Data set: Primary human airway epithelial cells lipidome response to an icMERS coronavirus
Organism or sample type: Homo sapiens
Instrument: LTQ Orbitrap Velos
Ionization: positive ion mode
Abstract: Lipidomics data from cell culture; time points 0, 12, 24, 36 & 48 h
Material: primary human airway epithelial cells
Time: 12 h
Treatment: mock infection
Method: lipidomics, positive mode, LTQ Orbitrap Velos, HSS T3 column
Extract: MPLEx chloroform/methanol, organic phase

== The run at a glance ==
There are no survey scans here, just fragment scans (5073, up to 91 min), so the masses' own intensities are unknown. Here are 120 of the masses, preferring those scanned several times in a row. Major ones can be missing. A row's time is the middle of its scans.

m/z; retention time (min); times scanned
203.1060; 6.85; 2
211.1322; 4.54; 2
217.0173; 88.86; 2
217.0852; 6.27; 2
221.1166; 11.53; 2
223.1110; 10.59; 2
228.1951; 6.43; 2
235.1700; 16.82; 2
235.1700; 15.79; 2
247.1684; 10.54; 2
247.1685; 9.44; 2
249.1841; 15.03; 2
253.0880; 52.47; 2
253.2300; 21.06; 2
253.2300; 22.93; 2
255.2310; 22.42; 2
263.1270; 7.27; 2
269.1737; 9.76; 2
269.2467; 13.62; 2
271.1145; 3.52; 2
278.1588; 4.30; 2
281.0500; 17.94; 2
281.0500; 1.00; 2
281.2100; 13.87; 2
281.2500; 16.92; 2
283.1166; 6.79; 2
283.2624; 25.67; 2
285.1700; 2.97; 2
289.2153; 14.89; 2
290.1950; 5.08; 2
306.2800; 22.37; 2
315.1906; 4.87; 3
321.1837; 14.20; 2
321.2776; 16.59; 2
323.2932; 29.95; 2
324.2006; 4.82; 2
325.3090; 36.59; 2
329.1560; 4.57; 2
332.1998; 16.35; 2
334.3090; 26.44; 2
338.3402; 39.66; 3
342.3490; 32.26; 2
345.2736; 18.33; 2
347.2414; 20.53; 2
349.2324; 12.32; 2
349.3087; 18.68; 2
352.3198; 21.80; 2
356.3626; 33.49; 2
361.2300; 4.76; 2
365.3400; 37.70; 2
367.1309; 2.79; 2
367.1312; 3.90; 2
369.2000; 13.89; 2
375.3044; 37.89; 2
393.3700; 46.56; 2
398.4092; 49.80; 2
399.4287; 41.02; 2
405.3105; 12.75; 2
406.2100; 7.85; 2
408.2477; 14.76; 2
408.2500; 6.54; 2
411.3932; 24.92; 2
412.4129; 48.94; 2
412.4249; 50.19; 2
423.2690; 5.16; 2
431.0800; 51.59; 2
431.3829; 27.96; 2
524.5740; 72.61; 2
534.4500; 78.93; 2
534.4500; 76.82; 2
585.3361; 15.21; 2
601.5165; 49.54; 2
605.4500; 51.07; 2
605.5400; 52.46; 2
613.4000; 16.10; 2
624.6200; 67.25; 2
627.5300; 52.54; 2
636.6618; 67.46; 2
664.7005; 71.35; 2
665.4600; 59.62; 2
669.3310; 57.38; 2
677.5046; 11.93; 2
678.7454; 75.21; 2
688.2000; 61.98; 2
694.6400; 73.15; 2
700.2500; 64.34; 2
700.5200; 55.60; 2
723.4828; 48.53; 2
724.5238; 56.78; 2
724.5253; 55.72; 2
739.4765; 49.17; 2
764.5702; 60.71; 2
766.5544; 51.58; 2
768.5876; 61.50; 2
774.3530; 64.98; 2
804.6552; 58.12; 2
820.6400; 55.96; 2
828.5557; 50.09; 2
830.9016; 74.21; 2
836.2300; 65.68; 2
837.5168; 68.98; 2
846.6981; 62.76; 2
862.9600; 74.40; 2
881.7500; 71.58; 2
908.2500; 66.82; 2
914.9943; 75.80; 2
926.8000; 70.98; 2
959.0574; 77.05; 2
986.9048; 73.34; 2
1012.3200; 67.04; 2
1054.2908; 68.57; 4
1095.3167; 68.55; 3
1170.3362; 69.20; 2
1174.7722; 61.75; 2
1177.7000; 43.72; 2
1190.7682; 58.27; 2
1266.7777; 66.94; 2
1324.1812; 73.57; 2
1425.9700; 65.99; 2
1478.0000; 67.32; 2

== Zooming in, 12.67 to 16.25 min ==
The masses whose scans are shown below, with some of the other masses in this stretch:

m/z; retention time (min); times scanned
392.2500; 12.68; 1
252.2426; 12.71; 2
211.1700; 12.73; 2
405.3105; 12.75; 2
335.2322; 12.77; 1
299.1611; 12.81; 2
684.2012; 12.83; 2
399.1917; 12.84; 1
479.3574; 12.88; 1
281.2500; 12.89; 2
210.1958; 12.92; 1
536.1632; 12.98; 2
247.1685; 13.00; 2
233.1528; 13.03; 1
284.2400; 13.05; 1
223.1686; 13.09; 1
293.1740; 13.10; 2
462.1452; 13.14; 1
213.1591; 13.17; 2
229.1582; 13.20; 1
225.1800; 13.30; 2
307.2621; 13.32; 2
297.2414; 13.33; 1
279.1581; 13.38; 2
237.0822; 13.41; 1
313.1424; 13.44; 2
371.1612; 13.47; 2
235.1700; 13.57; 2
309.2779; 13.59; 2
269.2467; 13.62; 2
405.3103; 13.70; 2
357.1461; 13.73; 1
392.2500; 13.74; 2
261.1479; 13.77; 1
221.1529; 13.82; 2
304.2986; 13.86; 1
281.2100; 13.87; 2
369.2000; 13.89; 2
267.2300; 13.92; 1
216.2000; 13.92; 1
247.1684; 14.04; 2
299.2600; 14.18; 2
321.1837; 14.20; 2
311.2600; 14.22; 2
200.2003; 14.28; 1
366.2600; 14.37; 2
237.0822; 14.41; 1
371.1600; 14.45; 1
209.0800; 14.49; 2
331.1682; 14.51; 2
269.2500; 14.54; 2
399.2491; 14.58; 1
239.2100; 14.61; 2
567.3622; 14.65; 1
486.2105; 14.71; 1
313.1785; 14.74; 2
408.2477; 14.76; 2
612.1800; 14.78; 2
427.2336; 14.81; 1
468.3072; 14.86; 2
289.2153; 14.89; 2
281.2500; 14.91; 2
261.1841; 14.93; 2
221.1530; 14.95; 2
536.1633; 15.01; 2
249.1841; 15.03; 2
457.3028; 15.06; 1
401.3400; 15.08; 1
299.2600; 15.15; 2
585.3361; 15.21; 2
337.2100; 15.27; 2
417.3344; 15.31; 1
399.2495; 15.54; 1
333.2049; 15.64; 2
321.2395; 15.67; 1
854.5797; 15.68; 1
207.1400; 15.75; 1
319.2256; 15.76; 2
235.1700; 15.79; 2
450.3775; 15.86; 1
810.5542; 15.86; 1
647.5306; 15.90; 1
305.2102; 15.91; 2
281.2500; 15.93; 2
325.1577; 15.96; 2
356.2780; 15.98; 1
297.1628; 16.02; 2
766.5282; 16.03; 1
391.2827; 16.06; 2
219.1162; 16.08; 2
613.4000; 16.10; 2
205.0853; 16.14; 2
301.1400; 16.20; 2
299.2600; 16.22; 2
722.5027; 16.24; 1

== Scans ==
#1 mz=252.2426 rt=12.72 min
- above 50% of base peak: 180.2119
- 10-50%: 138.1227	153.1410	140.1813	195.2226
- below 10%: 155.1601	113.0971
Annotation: Composition C15H30N3+; not identified further. This scan alone may not settle the call. Some main peaks are unassigned, so the spectrum may be mixed.

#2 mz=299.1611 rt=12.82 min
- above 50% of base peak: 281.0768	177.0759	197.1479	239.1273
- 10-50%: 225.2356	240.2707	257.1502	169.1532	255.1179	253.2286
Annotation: Precursor loses C2H2O to 257.1502. Formula: undetermined. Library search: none.

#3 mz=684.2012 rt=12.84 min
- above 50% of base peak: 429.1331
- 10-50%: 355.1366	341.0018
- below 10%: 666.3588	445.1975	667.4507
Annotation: Reads as siloxane background ion. This scan alone may not settle the call. Estimated probability 0.93.

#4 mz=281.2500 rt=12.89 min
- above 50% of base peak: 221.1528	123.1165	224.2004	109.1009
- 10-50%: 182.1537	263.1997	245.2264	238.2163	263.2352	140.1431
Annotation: Formula: undetermined. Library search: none.

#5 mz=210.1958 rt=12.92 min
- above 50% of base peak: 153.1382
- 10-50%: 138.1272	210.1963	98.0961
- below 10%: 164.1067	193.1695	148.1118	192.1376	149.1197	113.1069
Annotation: Ion C12H24N3+, likely [M+H]+ of C12H23N3; structure open. Estimated probability 0.85.
Peak assignments:
98.0961: C6H12N+
113.1069: C6H13N2+ (loss of C6H11N)
138.1272: C9H16N+ (loss of C3H8N2)
153.1382: C9H17N2+ (loss of C3H7N)
193.1695: C12H21N2+ (loss of NH3)
210.1963: C12H24N3+ precursor

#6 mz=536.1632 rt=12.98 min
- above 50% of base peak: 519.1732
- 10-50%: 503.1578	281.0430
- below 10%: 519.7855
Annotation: Reads as siloxane background ion. This scan alone may not settle the call. Estimated probability 0.93.

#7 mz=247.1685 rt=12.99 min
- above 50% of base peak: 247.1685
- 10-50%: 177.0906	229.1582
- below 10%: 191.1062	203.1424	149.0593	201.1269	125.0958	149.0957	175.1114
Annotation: Composition C16H23O2+; not identified further. Estimated probability 1.00.
Peak assignments:
125.0958: C8H13O+
149.0593: C9H9O2+ (loss of C7H14)
149.0957: C10H13O+ (loss of C6H10O)
175.1114: C12H15O+ (loss of C4H8O)
177.0906: C11H13O2+ (loss of C5H10)
191.1062: C12H15O2+ (loss of C4H8)
201.1269: C14H17O+ (loss of C2H6O)
203.1424: C14H19O+ (loss of C2H4O)
229.1582: C16H21O+ (loss of H2O)
247.1685: C16H23O2+ precursor

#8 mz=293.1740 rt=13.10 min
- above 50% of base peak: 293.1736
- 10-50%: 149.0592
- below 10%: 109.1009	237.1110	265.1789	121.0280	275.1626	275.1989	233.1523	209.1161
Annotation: Composition C17H25O4+; not identified further. Estimated probability 0.99.
Peak assignments:
109.1009: C8H13+
121.0280: C7H5O2+
149.0592: C9H9O2+
209.1161: C12H17O3+ (loss of C5H8O)
233.1523: C15H21O2+ (loss of C2H4O2)
237.1110: C13H17O4+ (loss of C4H8)
265.1789: C16H25O3+ (loss of CO)
275.1626: C17H23O3+ (loss of H2O)
293.1736: C17H25O4+ precursor

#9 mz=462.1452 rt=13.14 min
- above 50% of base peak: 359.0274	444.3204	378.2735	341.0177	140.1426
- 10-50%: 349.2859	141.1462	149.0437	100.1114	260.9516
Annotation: By mass alone: 140.1426 C9H18N+, 100.1114 C6H14N+. Formula: undetermined. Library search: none.

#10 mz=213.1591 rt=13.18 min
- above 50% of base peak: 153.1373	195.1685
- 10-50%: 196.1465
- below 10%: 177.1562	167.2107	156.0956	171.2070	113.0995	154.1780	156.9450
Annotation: Composition C11H21N2O2+; not identified further. This scan alone may not settle the call. Some main peaks are unassigned, so the spectrum may be mixed.

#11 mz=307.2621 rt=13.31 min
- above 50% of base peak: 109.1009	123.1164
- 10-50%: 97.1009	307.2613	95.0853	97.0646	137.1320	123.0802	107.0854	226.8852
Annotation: Ion C20H35O2+, likely [M+H]+ of C20H34O2; structure open. Estimated probability 0.86.
Peak assignments:
95.0853: C7H11+
97.0646: C6H9O+
97.1009: C7H13+
107.0854: C8H11+
109.1009: C8H13+
123.0802: C8H11O+
123.1164: C9H15+
137.1320: C10H17+
307.2613: C20H35O2+ precursor

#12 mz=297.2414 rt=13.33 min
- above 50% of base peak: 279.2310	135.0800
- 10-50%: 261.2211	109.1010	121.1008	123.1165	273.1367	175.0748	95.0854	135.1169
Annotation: Composition C18H33O3+; not identified further. Estimated probability 1.00.
Peak assignments:
95.0854: C7H11+
109.1010: C8H13+
121.1008: C9H13+
123.1165: C9H15+
135.0800: C9H11O+
135.1169: C10H15+
261.2211: C18H29O+ (loss of 2 H2O)
279.2310: C18H31O2+ (loss of H2O)

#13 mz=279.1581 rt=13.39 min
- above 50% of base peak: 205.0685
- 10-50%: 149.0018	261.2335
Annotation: Composition C16H23O4+; not identified further. This scan alone may not settle the call. Some main peaks are unassigned, so the spectrum may be mixed.

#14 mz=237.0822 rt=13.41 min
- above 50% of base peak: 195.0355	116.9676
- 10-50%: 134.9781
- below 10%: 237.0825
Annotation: Reads as inorganic or metal-containing ion. Estimated probability 0.93.

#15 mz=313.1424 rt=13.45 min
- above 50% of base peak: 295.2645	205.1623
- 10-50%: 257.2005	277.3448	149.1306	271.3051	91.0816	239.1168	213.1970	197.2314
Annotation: Composition C19H21O4+; not identified further. This scan alone may not settle the call. Some main peaks are unassigned, so the spectrum may be mixed.

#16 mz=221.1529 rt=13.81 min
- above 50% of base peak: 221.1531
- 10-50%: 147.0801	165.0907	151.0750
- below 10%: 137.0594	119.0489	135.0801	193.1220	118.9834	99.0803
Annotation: Composition C14H21O2+; not identified further. Estimated probability 1.00. Class: Organooxygen compounds.
Peak assignments:
99.0803: C6H11O+
119.0489: C8H7O+
135.0801: C9H11O+ (loss of C5H10O)
137.0594: C8H9O2+ (loss of C6H12)
147.0801: C10H11O+ (loss of C4H10O)
151.0750: C9H11O2+ (loss of C5H10)
165.0907: C10H13O2+ (loss of C4H8)
193.1220: C12H17O2+ (loss of C2H4)
221.1531: C14H21O2+ precursor

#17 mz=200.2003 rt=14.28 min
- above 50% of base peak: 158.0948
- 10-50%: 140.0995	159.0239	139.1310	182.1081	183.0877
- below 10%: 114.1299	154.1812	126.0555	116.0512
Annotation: Ion formula probably C12H26NO+. Some main peaks are unassigned, so the spectrum may be mixed.

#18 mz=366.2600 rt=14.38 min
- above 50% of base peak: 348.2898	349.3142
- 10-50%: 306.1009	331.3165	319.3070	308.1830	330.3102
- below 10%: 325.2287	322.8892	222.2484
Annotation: Ion formula probably C21H36NO4+. This scan alone may not settle the call. Some main peaks are unassigned, so the spectrum may be mixed.

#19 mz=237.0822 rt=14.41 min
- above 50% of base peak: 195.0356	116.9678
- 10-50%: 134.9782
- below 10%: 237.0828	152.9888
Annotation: Reads as inorganic or metal-containing ion. Estimated probability 0.93.

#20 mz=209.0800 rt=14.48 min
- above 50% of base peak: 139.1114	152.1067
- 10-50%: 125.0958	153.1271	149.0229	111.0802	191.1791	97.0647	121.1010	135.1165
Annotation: Ion formula probably C11H13O4+.

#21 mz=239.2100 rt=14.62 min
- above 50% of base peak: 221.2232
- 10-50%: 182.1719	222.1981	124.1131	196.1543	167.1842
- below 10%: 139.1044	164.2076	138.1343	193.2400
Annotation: Composition C14H27N2O+; not identified further. This scan alone may not settle the call. Some main peaks are unassigned, so the spectrum may be mixed.

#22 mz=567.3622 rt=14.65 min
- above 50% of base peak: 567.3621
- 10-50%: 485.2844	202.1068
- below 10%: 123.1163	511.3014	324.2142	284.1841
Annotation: Ion C30H51N2O8+, likely [M+H]+ of C30H50N2O8; structure open. Estimated probability 0.74.
Peak assignments:
123.1163: C9H15+
202.1068: C9H16NO4+
485.2844: C24H41N2O8+ (loss of C6H10)
567.3621: C30H51N2O8+ precursor

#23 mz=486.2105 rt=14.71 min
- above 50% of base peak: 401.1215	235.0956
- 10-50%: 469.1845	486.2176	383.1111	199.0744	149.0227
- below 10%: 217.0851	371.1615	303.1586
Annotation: Ion formula probably C26H32NO8+. Estimated probability 0.81.
Peak assignments:
149.0227: C8H5O3+
199.0744: C13H11O2+
217.0851: C13H13O3+
235.0956: C13H15O4+
303.1586: C18H23O4+
371.1615: C25H23O3+
383.1111: C21H19O7+
401.1215: C21H21O8+ (loss of C5H11N)
469.1845: C26H29O8+ (loss of NH3)

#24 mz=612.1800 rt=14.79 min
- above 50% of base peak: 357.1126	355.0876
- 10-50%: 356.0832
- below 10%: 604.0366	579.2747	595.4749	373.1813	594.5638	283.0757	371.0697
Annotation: Reads as siloxane background ion. This scan alone may not settle the call. Estimated probability 0.93.

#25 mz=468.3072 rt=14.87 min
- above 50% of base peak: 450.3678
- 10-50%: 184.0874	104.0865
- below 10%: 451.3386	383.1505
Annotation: Composition C22H47NO7P+; not identified further. This scan alone may not settle the call. Some main peaks are unassigned, so the spectrum may be mixed.

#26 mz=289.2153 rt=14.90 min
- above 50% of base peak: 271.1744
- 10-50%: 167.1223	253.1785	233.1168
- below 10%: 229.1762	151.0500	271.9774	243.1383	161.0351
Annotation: Composition C19H29O2+; not identified further. This scan alone may not settle the call. Some main peaks are unassigned, so the spectrum may be mixed.

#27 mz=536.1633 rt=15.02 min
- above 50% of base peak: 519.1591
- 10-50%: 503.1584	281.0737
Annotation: Reads as siloxane background ion. This scan alone may not settle the call. Estimated probability 0.93.

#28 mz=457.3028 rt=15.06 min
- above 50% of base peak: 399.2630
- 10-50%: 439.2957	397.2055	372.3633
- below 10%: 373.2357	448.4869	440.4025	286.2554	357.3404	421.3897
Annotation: Ion formula probably C27H41N2O4+. Estimated probability 0.57.
Peak assignments:
373.2357: C23H33O4+ (loss of C4H8N2)
399.2630: C24H35N2O3+ (loss of C3H6O)
439.2957: C27H39N2O3+ (loss of H2O)

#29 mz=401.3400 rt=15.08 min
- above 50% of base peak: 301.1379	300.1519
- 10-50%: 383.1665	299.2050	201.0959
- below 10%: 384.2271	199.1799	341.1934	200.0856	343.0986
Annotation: Ion formula probably C27H45O2+. This scan alone may not settle the call. Some main peaks are unassigned, so the spectrum may be mixed.

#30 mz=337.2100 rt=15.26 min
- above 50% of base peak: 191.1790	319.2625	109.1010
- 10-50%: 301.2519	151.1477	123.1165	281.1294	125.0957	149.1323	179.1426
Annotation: By mass alone: 151.1477 C11H19+, 149.1323 C11H17+, 123.1165 C9H15+, 109.1010 C8H13+. Formula: undetermined. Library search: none.

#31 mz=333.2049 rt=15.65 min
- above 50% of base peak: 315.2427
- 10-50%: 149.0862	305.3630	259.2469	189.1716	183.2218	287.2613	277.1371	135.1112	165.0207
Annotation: Composition C20H29O4+; not identified further. This scan alone may not settle the call. Some main peaks are unassigned, so the spectrum may be mixed.

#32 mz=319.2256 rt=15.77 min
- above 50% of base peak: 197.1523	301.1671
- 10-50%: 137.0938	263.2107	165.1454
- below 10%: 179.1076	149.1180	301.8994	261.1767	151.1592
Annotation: Ion formula probably C20H31O3+. Some main peaks are unassigned, so the spectrum may be mixed.

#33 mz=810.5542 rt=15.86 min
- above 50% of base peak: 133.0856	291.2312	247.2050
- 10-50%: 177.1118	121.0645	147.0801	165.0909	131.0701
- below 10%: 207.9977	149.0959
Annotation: [M+NH4]+ of C41H76O14; a weak lead is CCCCCCCCCc1ccc(OCCOCCOCCOCCOCCOCCOCCOCCOCCOCCOCCOCCOCCO)cc1 or something close to it. Estimated probability 0.53. Class: Phenol ethers.
Peak assignments:
121.0645: C8H9O+
131.0701: C6H11O3+
133.0856: C6H13O3+
147.0801: C10H11O+
149.0959: C10H13O+
165.0909: C10H13O2+
177.1118: C8H17O4+
247.2050: C17H27O+
291.2312: C19H31O2+
Chance of each structure for C41H76O14 [M+NH4]+:
CCCCCCCCCc1ccc(OCCOCCOCCOCCOCCOCCOCCOCCOCCOCCOCCOCCOCCO)cc1 (0.38)
CCC(C)CCC(CC)c1ccc(OCCOCCOCCOCCOCCOCCOCCOCCOCCOCCOCCOCCOCCO)cc1 (0.06)
CCCCCCC(C)(C)c1ccc(OCCOCCOCCOCCOCCOCCOCCOCCOCCOCCOCCOCCOCCO)cc1 (0.05)
CCCCCC(C)(CC)c1ccc(OCCOCCOCCOCCOCCOCCOCCOCCOCCOCCOCCOCCOCCO)cc1 (0.04)
not listed (0.47)

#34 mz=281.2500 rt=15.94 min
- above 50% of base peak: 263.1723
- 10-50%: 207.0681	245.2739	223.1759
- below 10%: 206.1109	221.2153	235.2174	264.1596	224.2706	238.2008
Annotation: Precursor loses HCl to 245.2739. Formula: undetermined. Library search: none.

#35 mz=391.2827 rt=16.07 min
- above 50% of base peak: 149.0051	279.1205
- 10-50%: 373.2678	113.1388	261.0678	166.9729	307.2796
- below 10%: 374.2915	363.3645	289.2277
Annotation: Composition C24H39O4+; not identified further. This scan alone may not settle the call. Some main peaks are unassigned, so the spectrum may be mixed.

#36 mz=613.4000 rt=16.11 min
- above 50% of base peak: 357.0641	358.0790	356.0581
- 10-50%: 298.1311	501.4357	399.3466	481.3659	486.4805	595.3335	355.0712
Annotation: Ion formula probably C32H57N2O9+. This scan alone may not settle the call. Some main peaks are unassigned, so the spectrum may be mixed.

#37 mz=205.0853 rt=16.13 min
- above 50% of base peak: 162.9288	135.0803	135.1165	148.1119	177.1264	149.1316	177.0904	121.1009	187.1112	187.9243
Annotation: Ion formula probably C12H13O3+. This scan alone may not settle the call.

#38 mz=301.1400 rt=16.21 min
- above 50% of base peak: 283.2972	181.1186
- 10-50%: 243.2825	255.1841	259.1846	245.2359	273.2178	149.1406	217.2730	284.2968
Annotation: Composition C16H22NaO4+; not identified further. Another ion of the same compound would help confirm this. Some main peaks are unassigned, so the spectrum may be mixed.

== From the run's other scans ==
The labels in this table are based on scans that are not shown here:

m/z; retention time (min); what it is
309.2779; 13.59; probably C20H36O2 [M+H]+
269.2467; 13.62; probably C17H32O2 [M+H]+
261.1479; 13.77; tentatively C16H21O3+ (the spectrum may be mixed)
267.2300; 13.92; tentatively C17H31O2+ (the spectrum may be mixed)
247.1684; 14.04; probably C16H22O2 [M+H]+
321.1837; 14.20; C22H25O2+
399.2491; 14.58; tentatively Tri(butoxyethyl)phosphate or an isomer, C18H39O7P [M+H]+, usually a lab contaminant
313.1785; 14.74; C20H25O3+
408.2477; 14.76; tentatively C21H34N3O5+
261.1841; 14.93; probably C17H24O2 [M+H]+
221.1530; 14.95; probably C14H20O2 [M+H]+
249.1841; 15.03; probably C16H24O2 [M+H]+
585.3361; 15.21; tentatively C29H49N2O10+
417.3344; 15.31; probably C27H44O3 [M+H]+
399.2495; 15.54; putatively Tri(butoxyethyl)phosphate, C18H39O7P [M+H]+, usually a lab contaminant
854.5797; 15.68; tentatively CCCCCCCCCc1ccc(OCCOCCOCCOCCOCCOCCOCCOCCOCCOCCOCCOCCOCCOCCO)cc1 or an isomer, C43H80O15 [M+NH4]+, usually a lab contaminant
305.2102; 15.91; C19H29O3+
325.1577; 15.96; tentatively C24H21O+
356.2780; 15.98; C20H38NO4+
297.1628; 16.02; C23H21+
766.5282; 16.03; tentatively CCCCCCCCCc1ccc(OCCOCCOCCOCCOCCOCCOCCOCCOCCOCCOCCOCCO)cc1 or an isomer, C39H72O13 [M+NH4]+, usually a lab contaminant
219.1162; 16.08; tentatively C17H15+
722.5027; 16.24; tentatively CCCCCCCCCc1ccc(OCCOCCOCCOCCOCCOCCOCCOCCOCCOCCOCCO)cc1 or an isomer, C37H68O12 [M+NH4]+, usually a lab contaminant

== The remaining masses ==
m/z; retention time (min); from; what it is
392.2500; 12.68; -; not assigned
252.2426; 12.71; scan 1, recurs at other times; probably C15H30N3+ (the spectrum may be mixed) (perhaps background, or a peak's tail)
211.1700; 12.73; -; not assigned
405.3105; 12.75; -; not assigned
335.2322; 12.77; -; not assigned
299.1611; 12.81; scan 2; not assigned
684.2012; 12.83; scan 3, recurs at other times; probably a siloxane background ion (perhaps background, or a peak's tail)
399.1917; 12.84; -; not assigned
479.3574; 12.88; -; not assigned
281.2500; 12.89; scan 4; not assigned
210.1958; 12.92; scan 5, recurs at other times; probably C12H23N3 [M+H]+ (perhaps background, or a peak's tail)
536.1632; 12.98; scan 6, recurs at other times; probably a siloxane background ion (perhaps background, or a peak's tail)
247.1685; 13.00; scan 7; C16H23O2+
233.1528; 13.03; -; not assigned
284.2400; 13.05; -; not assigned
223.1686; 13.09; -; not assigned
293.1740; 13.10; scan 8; C17H25O4+
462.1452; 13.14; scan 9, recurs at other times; not assigned (perhaps background, or a peak's tail)
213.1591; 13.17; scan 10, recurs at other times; probably C11H21N2O2+ (the spectrum may be mixed) (perhaps background, or a peak's tail)
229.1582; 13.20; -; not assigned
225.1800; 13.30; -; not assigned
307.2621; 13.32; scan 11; probably C20H34O2 [M+H]+
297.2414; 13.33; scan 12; C18H33O3+
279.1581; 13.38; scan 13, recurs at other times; probably C16H23O4+ (the spectrum may be mixed) (perhaps background, or a peak's tail)
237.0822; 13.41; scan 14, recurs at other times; probably an inorganic or metal-containing ion (perhaps background, or a peak's tail)
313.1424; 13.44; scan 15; probably C19H21O4+ (the spectrum may be mixed)
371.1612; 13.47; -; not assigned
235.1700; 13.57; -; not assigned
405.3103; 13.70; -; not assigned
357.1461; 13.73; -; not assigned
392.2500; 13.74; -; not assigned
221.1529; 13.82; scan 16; C14H21O2+
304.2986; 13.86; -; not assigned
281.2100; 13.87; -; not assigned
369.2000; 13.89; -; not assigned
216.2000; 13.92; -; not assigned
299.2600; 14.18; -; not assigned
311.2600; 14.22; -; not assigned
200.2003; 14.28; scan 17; tentatively C12H26NO+ (the spectrum may be mixed)
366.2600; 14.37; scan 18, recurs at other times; tentatively C21H36NO4+ (the spectrum may be mixed) (perhaps background, or a peak's tail)
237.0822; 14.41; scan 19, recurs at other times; probably an inorganic or metal-containing ion (perhaps background, or a peak's tail)
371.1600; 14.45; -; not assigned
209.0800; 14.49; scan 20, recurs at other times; tentatively C11H13O4+ (perhaps background, or a peak's tail)
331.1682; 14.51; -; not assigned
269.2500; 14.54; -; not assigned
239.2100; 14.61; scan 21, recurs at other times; probably C14H27N2O+ (the spectrum may be mixed) (perhaps background, or a peak's tail)
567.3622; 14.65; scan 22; probably C30H50N2O8 [M+H]+
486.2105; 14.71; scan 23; tentatively C26H32NO8+
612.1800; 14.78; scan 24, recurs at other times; probably a siloxane background ion (perhaps background, or a peak's tail)
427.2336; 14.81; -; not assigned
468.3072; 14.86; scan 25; probably C22H47NO7P+ (the spectrum may be mixed)
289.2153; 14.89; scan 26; probably C19H29O2+ (the spectrum may be mixed)
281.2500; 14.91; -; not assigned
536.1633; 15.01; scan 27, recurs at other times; probably a siloxane background ion (perhaps background, or a peak's tail)
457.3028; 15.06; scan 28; tentatively C27H41N2O4+
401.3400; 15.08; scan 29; tentatively C27H45O2+ (the spectrum may be mixed)
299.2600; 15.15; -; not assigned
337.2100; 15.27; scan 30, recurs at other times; not assigned (perhaps background, or a peak's tail)
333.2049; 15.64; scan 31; probably C20H29O4+ (the spectrum may be mixed)
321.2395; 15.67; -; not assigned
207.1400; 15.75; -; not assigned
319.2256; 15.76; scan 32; tentatively C20H31O3+ (the spectrum may be mixed)
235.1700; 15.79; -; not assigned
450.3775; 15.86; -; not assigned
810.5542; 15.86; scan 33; tentatively CCCCCCCCCc1ccc(OCCOCCOCCOCCOCCOCCOCCOCCOCCOCCOCCOCCOCCO)cc1 or an isomer, C41H76O14 [M+NH4]+, usually a lab contaminant
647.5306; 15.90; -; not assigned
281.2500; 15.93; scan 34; not assigned
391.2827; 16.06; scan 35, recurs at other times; probably C24H39O4+ (the spectrum may be mixed) (perhaps background, or a peak's tail)
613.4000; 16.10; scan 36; tentatively C32H57N2O9+ (the spectrum may be mixed)
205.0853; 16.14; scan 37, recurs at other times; tentatively C12H13O3+ (perhaps background, or a peak's tail)
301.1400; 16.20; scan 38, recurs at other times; probably C16H22NaO4+ (the spectrum may be mixed) (perhaps background, or a peak's tail)
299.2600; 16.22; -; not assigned